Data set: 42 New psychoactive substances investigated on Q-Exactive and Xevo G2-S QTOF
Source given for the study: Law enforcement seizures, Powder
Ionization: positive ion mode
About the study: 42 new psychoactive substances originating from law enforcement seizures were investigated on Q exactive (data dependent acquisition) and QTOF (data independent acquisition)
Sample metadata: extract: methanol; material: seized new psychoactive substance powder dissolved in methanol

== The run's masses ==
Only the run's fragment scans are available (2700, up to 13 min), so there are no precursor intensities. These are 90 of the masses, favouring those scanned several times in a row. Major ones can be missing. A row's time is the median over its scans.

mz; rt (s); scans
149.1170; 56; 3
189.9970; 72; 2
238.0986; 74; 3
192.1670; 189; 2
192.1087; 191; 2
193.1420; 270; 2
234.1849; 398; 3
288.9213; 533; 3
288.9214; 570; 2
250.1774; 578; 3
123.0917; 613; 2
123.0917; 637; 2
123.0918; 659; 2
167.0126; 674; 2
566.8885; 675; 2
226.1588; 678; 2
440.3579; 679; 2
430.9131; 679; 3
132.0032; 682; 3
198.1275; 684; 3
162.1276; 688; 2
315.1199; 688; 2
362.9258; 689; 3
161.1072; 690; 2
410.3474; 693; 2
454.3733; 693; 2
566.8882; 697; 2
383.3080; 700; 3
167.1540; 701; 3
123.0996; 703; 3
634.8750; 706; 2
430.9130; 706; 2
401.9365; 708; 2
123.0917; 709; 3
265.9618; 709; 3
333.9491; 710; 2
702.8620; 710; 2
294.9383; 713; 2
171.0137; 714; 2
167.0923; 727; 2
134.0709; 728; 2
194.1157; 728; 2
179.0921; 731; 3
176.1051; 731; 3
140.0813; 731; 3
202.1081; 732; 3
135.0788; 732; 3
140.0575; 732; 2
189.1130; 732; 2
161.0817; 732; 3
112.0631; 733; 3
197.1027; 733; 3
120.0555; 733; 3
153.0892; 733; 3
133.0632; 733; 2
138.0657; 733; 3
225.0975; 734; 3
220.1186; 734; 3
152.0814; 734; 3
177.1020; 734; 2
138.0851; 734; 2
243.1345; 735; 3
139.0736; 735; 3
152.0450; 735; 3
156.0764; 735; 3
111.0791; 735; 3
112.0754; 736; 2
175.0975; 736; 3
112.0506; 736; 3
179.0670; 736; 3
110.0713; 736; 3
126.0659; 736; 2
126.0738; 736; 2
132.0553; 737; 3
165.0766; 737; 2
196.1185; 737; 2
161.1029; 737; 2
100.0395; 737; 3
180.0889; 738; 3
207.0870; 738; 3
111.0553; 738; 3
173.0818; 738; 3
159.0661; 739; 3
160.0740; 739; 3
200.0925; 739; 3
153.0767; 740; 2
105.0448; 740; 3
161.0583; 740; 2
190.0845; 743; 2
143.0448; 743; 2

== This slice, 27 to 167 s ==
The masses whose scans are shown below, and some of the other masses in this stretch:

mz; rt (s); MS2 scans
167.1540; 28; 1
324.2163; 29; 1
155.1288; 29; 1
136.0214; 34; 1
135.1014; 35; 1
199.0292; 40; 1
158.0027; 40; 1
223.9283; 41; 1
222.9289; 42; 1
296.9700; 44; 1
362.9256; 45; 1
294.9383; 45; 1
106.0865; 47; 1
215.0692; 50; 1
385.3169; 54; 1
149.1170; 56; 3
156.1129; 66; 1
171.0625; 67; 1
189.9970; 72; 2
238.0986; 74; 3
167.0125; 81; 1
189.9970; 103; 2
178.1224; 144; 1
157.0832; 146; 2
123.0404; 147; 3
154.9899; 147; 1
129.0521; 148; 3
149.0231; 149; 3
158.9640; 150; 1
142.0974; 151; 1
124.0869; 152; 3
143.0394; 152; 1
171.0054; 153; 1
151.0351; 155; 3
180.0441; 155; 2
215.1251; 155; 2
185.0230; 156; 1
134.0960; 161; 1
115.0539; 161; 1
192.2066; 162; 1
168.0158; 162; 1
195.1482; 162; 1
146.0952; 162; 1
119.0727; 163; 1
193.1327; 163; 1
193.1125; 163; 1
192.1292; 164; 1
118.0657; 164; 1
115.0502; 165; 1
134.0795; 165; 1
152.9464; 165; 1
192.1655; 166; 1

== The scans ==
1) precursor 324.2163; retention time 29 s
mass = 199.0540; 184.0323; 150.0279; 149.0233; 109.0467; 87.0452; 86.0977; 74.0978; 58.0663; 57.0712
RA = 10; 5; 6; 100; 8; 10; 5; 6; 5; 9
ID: Likely formula C18H26O4 ([M+NH4]+, ion C18H30NO4+). Class: Benzene and substituted derivatives.
Fragment ions: 149.0233 C8H5O3+; 87.0452 C4H7O2+; 57.0712 C4H9+

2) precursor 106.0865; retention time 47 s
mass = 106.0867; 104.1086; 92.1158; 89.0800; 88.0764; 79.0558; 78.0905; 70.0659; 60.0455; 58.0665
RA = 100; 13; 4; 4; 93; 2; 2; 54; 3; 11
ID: C4H11NO2, seen as [M+H]+; assigned to Diethanolamine, OCCNCCO. Class: Organonitrogen compounds.
Fragment ions: 106.0867 C4H12NO2+ precursor; 88.0764 C4H10NO+ loss of H2O; 70.0659 C4H8N+ loss of 2 H2O; 58.0665 C3H8N+ loss of CH4O2
Structure candidates for C4H11NO2 [M+H]+, most likely first: Diethanolamine, OCCNCCO (0.90); something else (0.10)

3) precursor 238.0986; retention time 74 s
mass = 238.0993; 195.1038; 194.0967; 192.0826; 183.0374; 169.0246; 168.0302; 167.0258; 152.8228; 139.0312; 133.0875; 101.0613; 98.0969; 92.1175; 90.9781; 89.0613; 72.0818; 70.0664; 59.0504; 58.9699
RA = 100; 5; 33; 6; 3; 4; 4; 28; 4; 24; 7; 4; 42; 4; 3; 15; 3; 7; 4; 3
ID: Tentative composition C13H17ClNO+. This spectrum alone may not be enough to confirm it.
Fragment ions: 238.0993 C13H17ClNO+ precursor; 167.0258 C9H8ClO+ loss of C4H9N; 139.0312 C8H8Cl+ loss of C5H9NO; 98.0969 C6H12N+; 72.0818 C4H10N+; 70.0664 C4H8N+; 59.0504 C3H7O+; 58.9699 C2Cl+
Structure candidates for C13H16ClNO [M+H]+, most likely first: 1-(4-chlorophenyl)-2-pyrrolidin-1-ylpropan-1-one, CC(C(=O)c1ccc(Cl)cc1)N1CCCC1 (0.35); 1-(3-chlorophenyl)-2-pyrrolidin-1-ylpropan-1-one, CC(C(=O)c1cccc(Cl)c1)N1CCCC1 (0.04); something else (0.61)

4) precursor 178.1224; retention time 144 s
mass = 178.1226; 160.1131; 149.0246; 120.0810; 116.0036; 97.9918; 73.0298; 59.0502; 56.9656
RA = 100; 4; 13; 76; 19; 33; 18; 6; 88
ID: Tentative composition C11H16NO+.

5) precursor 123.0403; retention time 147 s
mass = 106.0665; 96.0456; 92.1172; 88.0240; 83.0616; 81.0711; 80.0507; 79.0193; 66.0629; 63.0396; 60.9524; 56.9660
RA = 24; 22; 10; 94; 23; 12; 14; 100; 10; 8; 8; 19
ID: Formula: undetermined. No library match.

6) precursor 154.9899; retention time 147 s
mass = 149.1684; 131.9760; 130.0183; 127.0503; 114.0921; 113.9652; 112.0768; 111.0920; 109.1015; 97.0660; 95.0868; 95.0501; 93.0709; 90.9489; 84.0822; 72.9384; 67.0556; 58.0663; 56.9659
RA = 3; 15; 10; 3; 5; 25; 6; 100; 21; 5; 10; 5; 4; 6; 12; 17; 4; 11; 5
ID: Formula: undetermined. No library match.

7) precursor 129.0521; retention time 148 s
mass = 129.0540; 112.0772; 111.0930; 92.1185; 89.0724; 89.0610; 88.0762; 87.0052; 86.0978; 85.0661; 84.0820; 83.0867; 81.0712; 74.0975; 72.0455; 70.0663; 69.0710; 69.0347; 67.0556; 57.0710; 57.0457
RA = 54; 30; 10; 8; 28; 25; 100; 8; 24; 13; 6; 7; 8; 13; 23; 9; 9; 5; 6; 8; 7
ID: Fragments with one fitting formula: 89.0610 C4H9O2+, 57.0710 C4H9+. Formula: undetermined. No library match.

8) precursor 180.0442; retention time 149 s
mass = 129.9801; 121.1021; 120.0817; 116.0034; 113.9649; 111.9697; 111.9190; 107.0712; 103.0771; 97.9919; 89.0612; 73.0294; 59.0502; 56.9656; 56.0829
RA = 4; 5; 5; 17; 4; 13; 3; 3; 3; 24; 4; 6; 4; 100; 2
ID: Likely calcium adduct ion: CaC6H10N3O+.

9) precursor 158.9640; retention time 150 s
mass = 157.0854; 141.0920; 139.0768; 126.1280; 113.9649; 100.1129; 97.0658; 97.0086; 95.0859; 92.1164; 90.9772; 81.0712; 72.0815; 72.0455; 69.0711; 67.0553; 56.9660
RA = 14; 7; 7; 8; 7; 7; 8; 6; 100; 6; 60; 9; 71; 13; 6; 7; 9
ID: Formula: undetermined. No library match.

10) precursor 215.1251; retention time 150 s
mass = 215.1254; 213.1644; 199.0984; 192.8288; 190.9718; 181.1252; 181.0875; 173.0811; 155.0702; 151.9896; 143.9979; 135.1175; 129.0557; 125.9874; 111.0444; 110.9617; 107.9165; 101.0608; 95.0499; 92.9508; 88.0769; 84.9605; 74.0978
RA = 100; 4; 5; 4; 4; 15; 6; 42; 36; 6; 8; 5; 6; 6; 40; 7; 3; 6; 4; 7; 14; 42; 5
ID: Formula: undetermined. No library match.

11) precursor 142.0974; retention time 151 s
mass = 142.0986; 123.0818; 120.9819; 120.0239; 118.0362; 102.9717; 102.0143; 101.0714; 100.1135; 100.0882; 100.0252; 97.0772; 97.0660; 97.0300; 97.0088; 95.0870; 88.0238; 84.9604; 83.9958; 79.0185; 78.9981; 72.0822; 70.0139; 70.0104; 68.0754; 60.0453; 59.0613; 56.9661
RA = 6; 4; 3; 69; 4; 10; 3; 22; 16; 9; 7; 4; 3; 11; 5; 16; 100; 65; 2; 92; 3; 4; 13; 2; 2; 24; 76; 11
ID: Likely formula C6H11N3O ([M+H]+, ion C6H12N3O+). Much of the strong signal is not assigned to this ion.

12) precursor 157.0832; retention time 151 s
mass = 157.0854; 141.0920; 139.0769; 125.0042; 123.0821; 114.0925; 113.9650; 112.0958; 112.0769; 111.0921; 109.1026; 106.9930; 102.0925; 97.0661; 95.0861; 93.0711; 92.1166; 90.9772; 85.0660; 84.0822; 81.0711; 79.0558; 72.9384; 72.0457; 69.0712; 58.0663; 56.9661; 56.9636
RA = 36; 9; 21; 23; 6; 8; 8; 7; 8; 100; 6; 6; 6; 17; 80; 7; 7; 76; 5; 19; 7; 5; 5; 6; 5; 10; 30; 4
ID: Fragments with one fitting formula: 111.0921 C6H11N2+. Formula: undetermined. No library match.

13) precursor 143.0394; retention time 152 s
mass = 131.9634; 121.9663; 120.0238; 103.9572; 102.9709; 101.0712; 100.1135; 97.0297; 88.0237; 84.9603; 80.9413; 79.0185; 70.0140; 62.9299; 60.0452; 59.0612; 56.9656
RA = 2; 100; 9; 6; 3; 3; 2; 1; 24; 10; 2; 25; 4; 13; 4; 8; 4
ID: Formula: undetermined. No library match.

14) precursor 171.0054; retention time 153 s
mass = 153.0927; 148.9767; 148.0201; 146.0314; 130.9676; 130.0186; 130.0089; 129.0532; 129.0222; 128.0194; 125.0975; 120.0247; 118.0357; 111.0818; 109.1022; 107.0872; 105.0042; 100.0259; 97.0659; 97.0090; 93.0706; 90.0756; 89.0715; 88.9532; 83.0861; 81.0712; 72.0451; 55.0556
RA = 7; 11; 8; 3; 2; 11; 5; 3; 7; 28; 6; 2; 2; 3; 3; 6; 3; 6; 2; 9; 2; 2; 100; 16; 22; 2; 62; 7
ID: Formula: undetermined. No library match.

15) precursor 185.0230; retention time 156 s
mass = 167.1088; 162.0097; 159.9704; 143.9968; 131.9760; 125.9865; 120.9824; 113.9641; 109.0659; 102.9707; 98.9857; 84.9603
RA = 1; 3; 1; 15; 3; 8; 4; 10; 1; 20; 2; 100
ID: Likely calcium adduct ion: CaC6H8N3Na+.

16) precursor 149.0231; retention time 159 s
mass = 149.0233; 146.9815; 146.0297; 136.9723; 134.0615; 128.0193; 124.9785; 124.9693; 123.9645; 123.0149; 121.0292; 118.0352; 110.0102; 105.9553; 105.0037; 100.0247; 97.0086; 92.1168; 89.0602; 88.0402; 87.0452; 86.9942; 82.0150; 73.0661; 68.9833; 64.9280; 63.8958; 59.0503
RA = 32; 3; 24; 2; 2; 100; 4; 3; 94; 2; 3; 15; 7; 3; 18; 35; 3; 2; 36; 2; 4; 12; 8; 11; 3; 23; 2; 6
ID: Tentative composition C8H5O3+. This spectrum alone may not be enough to confirm it. Much of the strong signal is not assigned to this ion.

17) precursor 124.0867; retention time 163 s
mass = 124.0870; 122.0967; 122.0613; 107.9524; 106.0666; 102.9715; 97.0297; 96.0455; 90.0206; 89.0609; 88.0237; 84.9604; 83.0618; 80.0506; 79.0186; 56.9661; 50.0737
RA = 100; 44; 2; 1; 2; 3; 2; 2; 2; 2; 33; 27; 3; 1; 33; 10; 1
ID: Fragments with one fitting formula: 83.0618 C4H7N2+. Formula: undetermined. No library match.

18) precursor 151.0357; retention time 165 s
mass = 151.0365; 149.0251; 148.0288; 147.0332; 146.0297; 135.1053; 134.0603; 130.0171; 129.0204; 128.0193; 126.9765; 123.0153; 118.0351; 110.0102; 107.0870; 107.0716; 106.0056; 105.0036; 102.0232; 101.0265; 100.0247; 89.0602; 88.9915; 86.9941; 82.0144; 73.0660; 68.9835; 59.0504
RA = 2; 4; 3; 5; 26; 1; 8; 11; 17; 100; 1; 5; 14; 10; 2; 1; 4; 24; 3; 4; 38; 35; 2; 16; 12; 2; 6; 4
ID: Likely magnesium adduct ion: MgC5H7N2O2+.

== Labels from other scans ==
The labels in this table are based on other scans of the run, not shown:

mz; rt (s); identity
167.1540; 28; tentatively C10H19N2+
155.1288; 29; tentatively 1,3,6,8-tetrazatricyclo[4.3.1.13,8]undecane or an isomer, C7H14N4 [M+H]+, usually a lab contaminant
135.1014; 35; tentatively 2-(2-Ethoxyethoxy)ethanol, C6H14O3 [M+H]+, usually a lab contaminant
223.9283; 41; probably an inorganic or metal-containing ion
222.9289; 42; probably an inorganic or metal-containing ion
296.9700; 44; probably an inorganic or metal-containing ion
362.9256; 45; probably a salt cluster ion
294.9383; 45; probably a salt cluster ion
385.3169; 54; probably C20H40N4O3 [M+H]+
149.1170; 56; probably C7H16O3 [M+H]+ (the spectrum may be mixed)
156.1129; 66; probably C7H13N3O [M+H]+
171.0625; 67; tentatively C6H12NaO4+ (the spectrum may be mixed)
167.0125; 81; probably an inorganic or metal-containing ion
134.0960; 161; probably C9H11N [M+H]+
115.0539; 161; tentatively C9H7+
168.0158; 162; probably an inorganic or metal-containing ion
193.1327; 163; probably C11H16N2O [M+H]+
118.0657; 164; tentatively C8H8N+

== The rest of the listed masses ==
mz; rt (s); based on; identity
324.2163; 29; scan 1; probably C18H26O4 [M+NH4]+
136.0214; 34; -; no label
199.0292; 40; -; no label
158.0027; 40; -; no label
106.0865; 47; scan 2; Diethanolamine, C4H11NO2 [M+H]+, usually a lab contaminant
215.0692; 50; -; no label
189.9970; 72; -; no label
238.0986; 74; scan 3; tentatively C13H17ClNO+
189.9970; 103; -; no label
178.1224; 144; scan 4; tentatively C11H16NO+
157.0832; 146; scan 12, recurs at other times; no label (perhaps background, or a peak's tail)
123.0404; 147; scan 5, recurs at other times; no label (perhaps background, or a peak's tail)
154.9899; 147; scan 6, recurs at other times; no label (perhaps background, or a peak's tail)
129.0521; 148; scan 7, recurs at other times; no label (perhaps background, or a peak's tail)
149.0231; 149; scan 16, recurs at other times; tentatively C8H5O3+ (the spectrum may be mixed) (perhaps background, or a peak's tail)
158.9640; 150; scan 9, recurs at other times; no label (perhaps background, or a peak's tail)
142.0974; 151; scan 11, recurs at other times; probably C6H11N3O [M+H]+ (the spectrum may be mixed) (perhaps background, or a peak's tail)
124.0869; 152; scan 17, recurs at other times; no label (perhaps background, or a peak's tail)
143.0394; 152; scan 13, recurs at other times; no label (perhaps background, or a peak's tail)
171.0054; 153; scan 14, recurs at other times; no label (perhaps background, or a peak's tail)
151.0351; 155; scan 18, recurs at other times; probably a magnesium adduct ion (perhaps background, or a peak's tail)
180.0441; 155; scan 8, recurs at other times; probably a calcium adduct ion (perhaps background, or a peak's tail)
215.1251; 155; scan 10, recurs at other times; no label (perhaps background, or a peak's tail)
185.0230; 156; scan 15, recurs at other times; probably a calcium adduct ion (perhaps background, or a peak's tail)
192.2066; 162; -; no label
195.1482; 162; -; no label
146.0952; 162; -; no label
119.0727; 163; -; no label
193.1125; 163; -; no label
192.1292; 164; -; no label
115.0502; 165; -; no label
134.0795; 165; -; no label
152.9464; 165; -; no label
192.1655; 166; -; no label